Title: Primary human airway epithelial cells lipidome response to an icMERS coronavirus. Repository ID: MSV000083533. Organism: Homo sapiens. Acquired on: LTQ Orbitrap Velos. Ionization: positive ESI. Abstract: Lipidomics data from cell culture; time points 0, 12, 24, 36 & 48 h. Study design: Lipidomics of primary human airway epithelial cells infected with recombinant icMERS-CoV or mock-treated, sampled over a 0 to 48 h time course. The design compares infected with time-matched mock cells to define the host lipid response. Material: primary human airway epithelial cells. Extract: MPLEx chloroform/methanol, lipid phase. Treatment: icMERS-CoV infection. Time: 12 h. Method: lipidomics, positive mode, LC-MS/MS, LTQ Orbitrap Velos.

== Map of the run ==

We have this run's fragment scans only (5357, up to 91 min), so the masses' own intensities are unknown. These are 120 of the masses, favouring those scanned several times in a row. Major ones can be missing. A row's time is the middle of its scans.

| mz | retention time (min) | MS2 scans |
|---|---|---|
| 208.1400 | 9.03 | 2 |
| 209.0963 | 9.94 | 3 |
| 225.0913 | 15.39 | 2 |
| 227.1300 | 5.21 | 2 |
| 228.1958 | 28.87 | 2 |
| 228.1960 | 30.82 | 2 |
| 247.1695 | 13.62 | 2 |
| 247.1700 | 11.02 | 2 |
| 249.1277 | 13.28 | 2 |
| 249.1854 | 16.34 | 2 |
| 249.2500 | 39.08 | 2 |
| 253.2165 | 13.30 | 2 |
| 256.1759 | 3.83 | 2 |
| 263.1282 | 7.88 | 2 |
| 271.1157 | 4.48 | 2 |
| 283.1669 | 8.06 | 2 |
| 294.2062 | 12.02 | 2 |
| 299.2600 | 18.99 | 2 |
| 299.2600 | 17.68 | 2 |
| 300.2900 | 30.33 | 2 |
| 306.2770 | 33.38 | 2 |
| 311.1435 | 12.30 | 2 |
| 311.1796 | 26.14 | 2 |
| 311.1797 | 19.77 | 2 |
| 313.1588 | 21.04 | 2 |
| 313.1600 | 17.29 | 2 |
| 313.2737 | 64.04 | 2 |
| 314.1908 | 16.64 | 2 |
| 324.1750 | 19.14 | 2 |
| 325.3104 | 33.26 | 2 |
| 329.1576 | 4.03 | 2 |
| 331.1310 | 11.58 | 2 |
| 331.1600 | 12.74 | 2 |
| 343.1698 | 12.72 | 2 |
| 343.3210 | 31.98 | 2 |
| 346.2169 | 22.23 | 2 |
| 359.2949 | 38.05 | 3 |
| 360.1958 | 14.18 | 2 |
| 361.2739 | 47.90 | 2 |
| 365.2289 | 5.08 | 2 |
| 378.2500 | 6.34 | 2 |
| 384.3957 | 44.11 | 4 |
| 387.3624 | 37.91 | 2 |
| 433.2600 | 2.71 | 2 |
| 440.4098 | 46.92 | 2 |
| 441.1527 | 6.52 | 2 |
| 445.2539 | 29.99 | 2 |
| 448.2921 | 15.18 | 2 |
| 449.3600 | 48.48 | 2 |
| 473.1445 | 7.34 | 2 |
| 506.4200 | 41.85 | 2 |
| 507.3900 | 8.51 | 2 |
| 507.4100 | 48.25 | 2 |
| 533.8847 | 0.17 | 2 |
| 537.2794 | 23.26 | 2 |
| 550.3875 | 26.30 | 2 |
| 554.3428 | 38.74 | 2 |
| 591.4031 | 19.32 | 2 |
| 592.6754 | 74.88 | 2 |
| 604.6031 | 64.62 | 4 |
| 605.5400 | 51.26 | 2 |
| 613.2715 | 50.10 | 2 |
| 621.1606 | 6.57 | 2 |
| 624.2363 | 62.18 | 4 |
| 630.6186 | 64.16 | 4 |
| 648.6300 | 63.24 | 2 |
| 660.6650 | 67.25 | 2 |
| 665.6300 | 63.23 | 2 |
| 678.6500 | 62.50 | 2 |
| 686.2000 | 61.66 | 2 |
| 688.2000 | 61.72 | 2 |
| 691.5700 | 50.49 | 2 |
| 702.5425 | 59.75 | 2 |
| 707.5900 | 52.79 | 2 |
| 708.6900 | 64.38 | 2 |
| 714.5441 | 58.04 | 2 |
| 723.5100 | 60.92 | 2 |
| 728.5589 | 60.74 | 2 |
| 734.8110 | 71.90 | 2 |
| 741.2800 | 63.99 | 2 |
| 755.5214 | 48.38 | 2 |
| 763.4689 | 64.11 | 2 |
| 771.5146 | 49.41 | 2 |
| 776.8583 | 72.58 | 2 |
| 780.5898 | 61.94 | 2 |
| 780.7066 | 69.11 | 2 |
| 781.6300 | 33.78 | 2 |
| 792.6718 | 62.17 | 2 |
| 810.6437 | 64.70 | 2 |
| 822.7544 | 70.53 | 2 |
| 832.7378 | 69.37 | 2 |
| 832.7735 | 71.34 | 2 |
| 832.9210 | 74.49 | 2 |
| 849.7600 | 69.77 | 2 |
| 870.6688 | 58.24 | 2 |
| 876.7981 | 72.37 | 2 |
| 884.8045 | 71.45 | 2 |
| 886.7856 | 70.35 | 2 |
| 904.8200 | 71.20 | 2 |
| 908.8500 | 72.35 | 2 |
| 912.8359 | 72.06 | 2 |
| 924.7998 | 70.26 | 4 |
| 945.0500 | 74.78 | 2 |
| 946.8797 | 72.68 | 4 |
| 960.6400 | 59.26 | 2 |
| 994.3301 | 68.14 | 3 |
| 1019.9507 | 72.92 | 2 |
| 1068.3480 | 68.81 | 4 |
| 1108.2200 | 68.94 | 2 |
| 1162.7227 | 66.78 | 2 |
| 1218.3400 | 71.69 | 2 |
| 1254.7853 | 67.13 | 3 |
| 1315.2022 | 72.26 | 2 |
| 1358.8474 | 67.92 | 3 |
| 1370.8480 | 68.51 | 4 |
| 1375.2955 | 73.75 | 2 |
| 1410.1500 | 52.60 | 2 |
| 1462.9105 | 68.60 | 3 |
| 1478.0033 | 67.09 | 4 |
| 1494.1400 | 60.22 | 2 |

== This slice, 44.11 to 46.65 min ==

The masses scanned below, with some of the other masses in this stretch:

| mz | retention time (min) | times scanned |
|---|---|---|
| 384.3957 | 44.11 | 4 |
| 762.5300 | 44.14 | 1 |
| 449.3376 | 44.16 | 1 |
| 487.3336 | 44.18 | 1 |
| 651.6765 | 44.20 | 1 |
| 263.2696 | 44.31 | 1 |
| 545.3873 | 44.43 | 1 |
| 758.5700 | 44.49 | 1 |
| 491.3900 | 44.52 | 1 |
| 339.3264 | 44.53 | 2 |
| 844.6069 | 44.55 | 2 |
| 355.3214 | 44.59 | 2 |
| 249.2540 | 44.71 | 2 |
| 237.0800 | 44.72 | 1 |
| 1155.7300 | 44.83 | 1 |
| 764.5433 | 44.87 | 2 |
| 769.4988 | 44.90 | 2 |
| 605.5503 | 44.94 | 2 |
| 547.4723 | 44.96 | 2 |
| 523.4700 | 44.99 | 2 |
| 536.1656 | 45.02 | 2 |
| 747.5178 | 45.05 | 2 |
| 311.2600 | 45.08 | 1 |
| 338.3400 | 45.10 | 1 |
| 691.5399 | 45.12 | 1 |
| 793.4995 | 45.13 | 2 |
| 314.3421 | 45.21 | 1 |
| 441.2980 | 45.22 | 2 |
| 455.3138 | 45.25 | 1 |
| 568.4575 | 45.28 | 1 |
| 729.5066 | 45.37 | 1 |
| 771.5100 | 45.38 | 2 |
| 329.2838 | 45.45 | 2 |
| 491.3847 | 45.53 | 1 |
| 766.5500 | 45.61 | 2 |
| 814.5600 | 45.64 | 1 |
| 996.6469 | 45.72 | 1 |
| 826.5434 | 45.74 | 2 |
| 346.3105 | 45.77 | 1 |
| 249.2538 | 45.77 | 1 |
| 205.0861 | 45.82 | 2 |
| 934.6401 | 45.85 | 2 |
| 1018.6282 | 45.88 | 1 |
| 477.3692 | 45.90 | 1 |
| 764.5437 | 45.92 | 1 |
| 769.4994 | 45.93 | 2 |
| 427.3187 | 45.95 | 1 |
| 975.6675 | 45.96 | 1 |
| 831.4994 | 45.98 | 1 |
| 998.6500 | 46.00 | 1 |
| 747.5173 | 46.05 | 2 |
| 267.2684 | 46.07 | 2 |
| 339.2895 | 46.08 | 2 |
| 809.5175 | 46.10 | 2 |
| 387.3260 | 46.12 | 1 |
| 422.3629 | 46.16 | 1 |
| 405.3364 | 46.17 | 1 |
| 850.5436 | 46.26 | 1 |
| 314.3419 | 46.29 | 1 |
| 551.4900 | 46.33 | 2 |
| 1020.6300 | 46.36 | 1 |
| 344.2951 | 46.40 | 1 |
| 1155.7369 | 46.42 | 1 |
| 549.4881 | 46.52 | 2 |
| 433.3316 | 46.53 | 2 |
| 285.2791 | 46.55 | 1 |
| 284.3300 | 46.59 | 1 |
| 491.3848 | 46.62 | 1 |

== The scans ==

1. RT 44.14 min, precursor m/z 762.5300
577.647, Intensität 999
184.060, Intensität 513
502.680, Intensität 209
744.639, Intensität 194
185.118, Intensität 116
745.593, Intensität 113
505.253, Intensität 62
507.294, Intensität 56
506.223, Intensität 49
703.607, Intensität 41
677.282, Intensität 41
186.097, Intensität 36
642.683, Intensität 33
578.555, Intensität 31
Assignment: Tentative composition C40H77NO10P+. This ion alone may not settle the call. Some main peaks are unassigned, so the spectrum may be mixed.

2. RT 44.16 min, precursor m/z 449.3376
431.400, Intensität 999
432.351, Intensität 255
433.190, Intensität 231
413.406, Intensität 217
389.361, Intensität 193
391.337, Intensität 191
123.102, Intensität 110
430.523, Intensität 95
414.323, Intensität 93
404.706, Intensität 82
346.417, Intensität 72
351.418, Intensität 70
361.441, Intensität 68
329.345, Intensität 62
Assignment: Tentative composition C26H45N2O4+. This scan alone may not settle the call. Some main peaks are unassigned, so the spectrum may be mixed.

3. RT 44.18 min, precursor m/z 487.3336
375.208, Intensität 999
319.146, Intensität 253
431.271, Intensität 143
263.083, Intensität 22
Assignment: C30H48O3P+; most likely C30H47O3P as [M+H]+. No structure assigned. Estimated probability 0.98.
Annotated peaks:
- 319.146: C18H24O3P+
- 375.208: C22H32O3P+
- 431.271: C26H40O3P+
Structure candidates for C30H47O3P [M+H]+, most likely first:
- CCP(=O)(Oc1ccc(C(C)(C)C)cc1C(C)(C)C)Oc1ccc(C(C)(C)C)cc1C(C)(C)C (in silico) (0.08)
- bis(2,4-ditert-butyl-6-methylphenyl) hydrogen phosphite, Cc1cc(C(C)(C)C)cc(C(C)(C)C)c1OP(O)Oc1c(C)cc(C(C)(C)C)cc1C(C)(C)C (0.06)
- bis(2,4-ditert-butylphenyl) ethyl phosphite, CCOP(Oc1ccc(C(C)(C)C)cc1C(C)(C)C)Oc1ccc(C(C)(C)C)cc1C(C)(C)C (0.04)
- bis(2,6-ditert-butyl-4-methylphenyl) hydrogen phosphite, Cc1cc(C(C)(C)C)c(OP(O)Oc2c(C(C)(C)C)cc(C)cc2C(C)(C)C)c(C(C)(C)C)c1 (0.04)
- something else (0.78)

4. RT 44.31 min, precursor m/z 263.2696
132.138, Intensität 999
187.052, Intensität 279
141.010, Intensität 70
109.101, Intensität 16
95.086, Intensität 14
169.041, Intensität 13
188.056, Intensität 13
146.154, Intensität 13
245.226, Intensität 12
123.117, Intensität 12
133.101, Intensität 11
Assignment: Tentative composition C14H35N2O2+. Estimated probability 0.74.
Annotated peaks:
- 132.138: C7H18NO+

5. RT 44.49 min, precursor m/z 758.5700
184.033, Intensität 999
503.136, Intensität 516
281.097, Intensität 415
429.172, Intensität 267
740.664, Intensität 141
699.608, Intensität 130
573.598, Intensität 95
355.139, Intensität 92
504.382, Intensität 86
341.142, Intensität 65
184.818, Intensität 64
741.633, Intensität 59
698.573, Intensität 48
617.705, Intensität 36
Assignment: Tentative composition C42H81NO8P+.

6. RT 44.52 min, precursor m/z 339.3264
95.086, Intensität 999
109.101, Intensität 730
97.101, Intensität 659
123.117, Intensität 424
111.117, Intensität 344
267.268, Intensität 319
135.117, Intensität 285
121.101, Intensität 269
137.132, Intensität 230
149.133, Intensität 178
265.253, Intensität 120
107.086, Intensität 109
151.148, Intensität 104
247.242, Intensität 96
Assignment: C22H43O2+; most likely C22H42O2 as [M+H]+. No structure assigned. Estimated probability 0.70.
Annotated peaks:
- 95.086: C7H11+
- 97.101: C7H13+
- 107.086: C8H11+
- 109.101: C8H13+
- 111.117: C8H15+
- 121.101: C9H13+
- 123.117: C9H15+
- 135.117: C10H15+
- 137.132: C10H17+
- 149.133: C11H17+
- 151.148: C11H19+
- 265.253: C18H33O+
- 267.268: C18H35O+

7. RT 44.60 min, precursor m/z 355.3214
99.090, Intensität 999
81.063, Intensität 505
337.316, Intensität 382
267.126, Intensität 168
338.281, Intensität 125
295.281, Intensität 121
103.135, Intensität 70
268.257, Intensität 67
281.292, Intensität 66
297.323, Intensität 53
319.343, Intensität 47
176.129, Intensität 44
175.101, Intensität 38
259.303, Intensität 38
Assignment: Ion formula C22H43O3+; adduct and structure open. This scan alone may not settle the call. Some main peaks are unassigned, so the spectrum may be mixed.

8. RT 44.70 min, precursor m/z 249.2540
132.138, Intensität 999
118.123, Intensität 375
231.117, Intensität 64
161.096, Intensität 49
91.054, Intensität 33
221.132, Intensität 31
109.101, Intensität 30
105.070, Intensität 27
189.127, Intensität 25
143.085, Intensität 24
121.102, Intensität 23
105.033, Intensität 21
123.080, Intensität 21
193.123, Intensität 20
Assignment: By mass alone: 132.138 C7H18NO+, 118.123 C6H16NO+. Formula: undetermined. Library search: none.

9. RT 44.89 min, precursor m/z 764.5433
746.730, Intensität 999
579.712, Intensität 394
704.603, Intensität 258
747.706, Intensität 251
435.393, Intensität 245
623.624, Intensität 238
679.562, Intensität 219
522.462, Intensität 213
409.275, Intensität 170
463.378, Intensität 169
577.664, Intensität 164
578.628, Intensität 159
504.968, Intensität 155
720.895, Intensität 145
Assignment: Tentative composition C40H79NO10P+. Some main peaks are unassigned, so the spectrum may be mixed.

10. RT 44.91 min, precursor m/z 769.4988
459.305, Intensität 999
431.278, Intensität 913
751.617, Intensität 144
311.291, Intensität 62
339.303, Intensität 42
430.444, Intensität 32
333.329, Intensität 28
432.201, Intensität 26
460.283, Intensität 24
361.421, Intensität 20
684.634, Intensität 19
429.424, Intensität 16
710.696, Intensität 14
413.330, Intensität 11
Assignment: Tentative composition C40H75NaO10P+. This ion alone may not settle the call.

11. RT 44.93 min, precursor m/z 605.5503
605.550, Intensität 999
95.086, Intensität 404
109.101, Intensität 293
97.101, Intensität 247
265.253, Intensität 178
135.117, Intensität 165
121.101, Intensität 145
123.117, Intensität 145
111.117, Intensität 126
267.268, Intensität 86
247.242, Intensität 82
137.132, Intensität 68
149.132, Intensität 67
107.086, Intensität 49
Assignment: C39H73O4+; most likely C39H74O5 as [M+H-H2O]+. No structure assigned. Estimated probability 0.95. Likely class: Glycerolipids.
Annotated peaks:
- 95.086: C7H11+
- 97.101: C7H13+
- 107.086: C8H11+
- 109.101: C8H13+
- 111.117: C8H15+
- 121.101: C9H13+
- 123.117: C9H15+
- 135.117: C10H15+
- 137.132: C10H17+
- 149.132: C11H17+
- 247.242: C18H31+
- 265.253: C18H33O+
- 267.268: C18H35O+
- 605.550: C39H73O4+ precursor

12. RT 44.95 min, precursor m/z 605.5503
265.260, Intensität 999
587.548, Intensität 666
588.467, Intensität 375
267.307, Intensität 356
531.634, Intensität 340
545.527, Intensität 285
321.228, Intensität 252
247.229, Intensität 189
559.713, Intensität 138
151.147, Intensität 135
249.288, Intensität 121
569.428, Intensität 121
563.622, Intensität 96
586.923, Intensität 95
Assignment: Ion formula C39H73O4+; adduct and structure open. This scan alone may not settle the call.

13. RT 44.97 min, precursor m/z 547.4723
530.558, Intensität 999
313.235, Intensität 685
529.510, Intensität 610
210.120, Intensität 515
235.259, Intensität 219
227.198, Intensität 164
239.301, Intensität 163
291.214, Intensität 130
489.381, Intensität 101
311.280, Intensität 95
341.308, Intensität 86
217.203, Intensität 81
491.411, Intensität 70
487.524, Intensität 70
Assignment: Ion formula C35H63O4+; adduct and structure open. This scan alone may not settle the call. Some main peaks are unassigned, so the spectrum may be mixed.

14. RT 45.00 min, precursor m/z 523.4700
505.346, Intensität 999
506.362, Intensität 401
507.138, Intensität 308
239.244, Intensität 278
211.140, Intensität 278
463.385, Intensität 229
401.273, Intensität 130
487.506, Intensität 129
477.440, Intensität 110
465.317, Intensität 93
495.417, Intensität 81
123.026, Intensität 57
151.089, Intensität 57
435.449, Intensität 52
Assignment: Ion formula C33H63O4+; adduct and structure open. This scan alone may not settle the call. Some main peaks are unassigned, so the spectrum may be mixed.

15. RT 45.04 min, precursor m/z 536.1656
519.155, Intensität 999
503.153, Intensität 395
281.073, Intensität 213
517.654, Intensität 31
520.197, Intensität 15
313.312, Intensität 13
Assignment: Reads as siloxane background ion. This scan alone may not settle the call. Estimated probability 0.93.

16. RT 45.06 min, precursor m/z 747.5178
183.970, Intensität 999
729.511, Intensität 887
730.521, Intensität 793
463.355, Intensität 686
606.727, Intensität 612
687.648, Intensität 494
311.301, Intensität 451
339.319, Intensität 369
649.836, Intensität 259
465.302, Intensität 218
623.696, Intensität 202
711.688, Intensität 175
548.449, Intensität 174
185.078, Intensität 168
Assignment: Tentative composition C40H76O10P+. This scan alone may not settle the call.

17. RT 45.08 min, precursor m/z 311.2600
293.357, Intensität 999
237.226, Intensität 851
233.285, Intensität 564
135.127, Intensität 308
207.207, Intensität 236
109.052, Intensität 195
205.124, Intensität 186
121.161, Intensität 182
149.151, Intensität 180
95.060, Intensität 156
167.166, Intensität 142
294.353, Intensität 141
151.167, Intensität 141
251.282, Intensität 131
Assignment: Tentative composition C19H35O3+. This scan alone may not settle the call. Some main peaks are unassigned, so the spectrum may be mixed.

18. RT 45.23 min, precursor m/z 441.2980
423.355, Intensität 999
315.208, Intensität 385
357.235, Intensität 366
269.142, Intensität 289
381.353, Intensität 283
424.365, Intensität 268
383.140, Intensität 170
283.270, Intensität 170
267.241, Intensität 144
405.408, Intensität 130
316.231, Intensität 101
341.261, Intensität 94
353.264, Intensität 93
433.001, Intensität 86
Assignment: Tentative composition C26H42NaO4+. This scan alone may not settle the call.

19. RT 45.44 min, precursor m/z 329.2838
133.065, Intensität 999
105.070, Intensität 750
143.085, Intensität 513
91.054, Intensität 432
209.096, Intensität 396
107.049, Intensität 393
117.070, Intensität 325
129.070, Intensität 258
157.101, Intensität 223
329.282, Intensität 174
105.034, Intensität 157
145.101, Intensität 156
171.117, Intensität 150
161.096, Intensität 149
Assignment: C23H37O+; most likely C23H36O as [M+H]+. No structure assigned. Estimated probability 0.81.
Annotated peaks:
- 91.054: C7H7+
- 105.034: C7H5O+
- 105.070: C8H9+
- 107.049: C7H7O+
- 117.070: C9H9+
- 129.070: C10H9+
- 133.065: C9H9O+
- 143.085: C11H11+
- 145.101: C11H13+
- 157.101: C12H13+
- 161.096: C11H13O+
- 171.117: C13H15+
- 329.282: C23H37O+ precursor

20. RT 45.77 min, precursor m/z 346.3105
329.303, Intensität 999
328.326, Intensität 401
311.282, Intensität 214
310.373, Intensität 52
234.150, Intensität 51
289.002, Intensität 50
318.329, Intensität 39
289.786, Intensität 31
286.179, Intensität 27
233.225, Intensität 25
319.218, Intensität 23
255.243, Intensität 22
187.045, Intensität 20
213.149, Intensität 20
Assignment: Tentative composition C23H40NO+. This scan alone may not settle the call. Some main peaks are unassigned, so the spectrum may be mixed.

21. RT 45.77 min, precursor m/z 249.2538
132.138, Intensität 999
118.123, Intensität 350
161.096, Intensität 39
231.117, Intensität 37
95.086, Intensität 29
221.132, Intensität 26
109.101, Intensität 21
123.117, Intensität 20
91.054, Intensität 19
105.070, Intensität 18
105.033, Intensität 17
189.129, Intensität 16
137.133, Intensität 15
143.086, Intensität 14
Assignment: By mass alone: 132.138 C7H18NO+, 118.123 C6H16NO+. Formula: undetermined. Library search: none.

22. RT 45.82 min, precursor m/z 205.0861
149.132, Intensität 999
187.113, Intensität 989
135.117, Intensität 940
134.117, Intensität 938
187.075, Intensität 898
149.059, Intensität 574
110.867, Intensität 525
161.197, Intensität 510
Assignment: Tentative composition C12H13O3+. This spectrum alone may not be enough to confirm it.

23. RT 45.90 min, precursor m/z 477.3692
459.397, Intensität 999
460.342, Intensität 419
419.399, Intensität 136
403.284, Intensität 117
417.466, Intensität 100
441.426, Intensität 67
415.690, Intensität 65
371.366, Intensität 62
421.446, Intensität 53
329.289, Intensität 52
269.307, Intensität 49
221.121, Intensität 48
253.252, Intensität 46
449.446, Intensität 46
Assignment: Tentative composition C28H49N2O4+. Some main peaks are unassigned, so the spectrum may be mixed.

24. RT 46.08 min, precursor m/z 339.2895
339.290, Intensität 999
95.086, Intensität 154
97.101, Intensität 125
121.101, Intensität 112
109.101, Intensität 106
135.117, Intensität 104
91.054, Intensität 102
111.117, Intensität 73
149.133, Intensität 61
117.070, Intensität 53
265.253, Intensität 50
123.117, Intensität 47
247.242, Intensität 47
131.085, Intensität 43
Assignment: Ion formula C21H39O3+; adduct and structure open. Estimated probability 1.00.
Annotated peaks:
- 91.054: C7H7+
- 95.086: C7H11+
- 97.101: C7H13+
- 109.101: C8H13+
- 111.117: C8H15+
- 117.070: C9H9+
- 121.101: C9H13+
- 123.117: C9H15+
- 131.085: C10H11+
- 135.117: C10H15+
- 149.133: C11H17+
- 247.242: C18H31+
- 265.253: C18H33O+
- 339.290: C21H39O3+ precursor

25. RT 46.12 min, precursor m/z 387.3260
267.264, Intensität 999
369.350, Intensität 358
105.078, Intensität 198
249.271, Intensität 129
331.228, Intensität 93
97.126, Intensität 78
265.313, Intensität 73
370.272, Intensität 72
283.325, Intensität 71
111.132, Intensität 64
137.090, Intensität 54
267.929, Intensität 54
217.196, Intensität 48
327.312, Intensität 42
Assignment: Tentative composition C26H43O2+.

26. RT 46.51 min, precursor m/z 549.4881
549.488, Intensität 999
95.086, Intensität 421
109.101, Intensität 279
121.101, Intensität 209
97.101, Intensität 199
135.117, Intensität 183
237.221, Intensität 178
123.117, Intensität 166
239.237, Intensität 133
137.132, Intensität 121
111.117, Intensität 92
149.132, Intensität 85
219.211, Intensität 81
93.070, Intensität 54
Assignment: C35H65O4+; most likely C35H66O5 as [M+H-H2O]+. No structure assigned. Estimated probability 0.92.
Annotated peaks:
- 93.070: C7H9+
- 95.086: C7H11+
- 97.101: C7H13+
- 109.101: C8H13+
- 111.117: C8H15+
- 121.101: C9H13+
- 123.117: C9H15+
- 135.117: C10H15+
- 137.132: C10H17+
- 149.132: C11H17+
- 219.211: C16H27+
- 237.221: C16H29O+
- 239.237: C16H31O+
- 549.488: C35H65O4+ precursor

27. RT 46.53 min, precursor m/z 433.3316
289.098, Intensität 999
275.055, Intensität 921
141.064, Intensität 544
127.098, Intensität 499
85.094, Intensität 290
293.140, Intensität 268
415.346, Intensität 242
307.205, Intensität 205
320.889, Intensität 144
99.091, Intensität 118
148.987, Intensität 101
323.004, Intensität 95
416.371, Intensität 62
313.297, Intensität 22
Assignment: Tentative composition C27H45O4+. This scan alone may not settle the call. Some main peaks are unassigned, so the spectrum may be mixed.

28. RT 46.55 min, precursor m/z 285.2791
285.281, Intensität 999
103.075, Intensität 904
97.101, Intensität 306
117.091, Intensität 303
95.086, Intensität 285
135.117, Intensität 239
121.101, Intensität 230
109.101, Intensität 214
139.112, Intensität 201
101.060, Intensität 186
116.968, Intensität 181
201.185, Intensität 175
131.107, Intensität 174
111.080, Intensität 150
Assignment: C18H37O2+; most likely C18H36O2 as [M+H]+. No structure assigned. Estimated probability 0.98.
Annotated peaks:
- 95.086: C7H11+
- 97.101: C7H13+
- 101.060: C5H9O2+
- 103.075: C5H11O2+
- 109.101: C8H13+
- 111.080: C7H11O+
- 117.091: C6H13O2+
- 121.101: C9H13+
- 131.107: C7H15O2+
- 135.117: C10H15+
- 139.112: C9H15O+
- 201.185: C12H25O2+
- 285.281: C18H37O2+ precursor

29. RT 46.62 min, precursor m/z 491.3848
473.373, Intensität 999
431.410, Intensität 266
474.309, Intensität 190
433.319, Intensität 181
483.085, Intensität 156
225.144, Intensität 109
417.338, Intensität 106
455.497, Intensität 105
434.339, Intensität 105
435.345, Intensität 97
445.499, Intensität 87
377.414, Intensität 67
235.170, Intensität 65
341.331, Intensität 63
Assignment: Tentative composition C29H51N2O4+. Estimated probability 0.83.
Annotated peaks:
- 235.170: C15H23O2+
- 417.338: C27H45O3+
- 433.319: C26H43NO4+•
- 434.339: C27H46O4+•
- 435.345: C27H47O4+
- 473.373: C29H49N2O3+

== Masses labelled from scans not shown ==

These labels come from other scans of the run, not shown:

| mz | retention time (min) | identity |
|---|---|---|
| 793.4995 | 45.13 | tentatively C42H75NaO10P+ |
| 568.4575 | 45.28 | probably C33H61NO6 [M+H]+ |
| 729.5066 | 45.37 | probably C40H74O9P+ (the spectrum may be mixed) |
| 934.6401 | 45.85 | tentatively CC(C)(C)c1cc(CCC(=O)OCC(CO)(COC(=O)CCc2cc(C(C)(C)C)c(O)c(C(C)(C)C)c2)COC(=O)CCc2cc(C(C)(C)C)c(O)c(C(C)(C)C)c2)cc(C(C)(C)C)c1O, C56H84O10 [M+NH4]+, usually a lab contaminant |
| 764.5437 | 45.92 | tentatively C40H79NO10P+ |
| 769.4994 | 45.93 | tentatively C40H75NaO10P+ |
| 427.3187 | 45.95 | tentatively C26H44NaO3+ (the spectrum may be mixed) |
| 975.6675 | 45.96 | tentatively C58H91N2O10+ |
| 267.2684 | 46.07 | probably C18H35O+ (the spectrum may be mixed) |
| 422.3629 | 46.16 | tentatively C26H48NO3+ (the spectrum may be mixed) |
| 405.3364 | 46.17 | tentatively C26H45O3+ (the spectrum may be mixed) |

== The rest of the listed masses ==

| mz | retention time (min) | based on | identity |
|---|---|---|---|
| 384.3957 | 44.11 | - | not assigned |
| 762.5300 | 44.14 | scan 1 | tentatively C40H77NO10P+ (the spectrum may be mixed) |
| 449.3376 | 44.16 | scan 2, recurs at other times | tentatively C26H45N2O4+ (the spectrum may be mixed) (perhaps background, or a peak's tail) |
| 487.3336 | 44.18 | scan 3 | probably C30H47O3P [M+H]+ |
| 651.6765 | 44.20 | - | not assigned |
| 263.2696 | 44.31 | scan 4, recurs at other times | tentatively C14H35N2O2+ (perhaps background, or a peak's tail) |
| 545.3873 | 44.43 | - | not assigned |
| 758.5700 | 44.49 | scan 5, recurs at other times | tentatively C42H81NO8P+ (perhaps background, or a peak's tail) |
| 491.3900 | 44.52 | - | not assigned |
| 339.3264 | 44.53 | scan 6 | probably C22H42O2 [M+H]+ |
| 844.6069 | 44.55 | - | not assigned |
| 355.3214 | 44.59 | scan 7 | probably C22H43O3+ (the spectrum may be mixed) |
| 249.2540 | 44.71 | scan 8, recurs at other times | not assigned (perhaps background, or a peak's tail) |
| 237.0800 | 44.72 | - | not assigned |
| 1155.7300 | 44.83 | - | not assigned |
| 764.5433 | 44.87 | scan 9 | tentatively C40H79NO10P+ (the spectrum may be mixed) |
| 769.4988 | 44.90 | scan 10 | tentatively C40H75NaO10P+ |
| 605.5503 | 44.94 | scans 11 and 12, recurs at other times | probably C39H74O5 [M+H-H2O]+ (perhaps background, or a peak's tail) |
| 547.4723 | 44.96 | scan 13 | probably C35H63O4+ (the spectrum may be mixed) |
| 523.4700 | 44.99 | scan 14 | probably C33H63O4+ (the spectrum may be mixed) |
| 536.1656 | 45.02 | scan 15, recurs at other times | probably a siloxane background ion (perhaps background, or a peak's tail) |
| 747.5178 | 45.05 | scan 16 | tentatively C40H76O10P+ |
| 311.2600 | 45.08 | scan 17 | tentatively C19H35O3+ (the spectrum may be mixed) |
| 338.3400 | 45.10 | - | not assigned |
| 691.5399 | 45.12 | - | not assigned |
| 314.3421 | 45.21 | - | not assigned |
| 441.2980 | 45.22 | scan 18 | tentatively C26H42NaO4+ |
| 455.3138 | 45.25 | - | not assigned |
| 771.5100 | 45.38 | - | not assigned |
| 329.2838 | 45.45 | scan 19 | probably C23H36O [M+H]+ |
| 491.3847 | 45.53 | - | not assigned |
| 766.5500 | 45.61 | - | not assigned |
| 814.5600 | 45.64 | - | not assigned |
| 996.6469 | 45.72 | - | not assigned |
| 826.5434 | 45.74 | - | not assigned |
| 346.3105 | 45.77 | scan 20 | tentatively C23H40NO+ (the spectrum may be mixed) |
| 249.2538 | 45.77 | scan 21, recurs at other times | not assigned (perhaps background, or a peak's tail) |
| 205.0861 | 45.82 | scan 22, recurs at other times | tentatively C12H13O3+ (perhaps background, or a peak's tail) |
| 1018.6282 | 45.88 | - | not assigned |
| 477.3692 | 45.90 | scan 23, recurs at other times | tentatively C28H49N2O4+ (the spectrum may be mixed) (perhaps background, or a peak's tail) |
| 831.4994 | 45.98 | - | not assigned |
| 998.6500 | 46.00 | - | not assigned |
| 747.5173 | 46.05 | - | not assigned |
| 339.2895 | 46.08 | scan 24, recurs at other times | C21H39O3+ (perhaps background, or a peak's tail) |
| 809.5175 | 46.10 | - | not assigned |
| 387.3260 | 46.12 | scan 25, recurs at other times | tentatively C26H43O2+ (perhaps background, or a peak's tail) |
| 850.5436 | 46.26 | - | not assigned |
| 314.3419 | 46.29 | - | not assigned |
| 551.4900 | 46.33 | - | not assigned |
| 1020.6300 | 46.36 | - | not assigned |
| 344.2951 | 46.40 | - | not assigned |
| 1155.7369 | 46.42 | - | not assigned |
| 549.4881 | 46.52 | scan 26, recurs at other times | probably C35H66O5 [M+H-H2O]+ (perhaps background, or a peak's tail) |
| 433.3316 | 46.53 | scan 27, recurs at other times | tentatively C27H45O4+ (the spectrum may be mixed) (perhaps background, or a peak's tail) |
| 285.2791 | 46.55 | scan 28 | probably C18H36O2 [M+H]+ |
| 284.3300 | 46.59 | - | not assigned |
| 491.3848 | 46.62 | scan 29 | tentatively C29H51N2O4+ |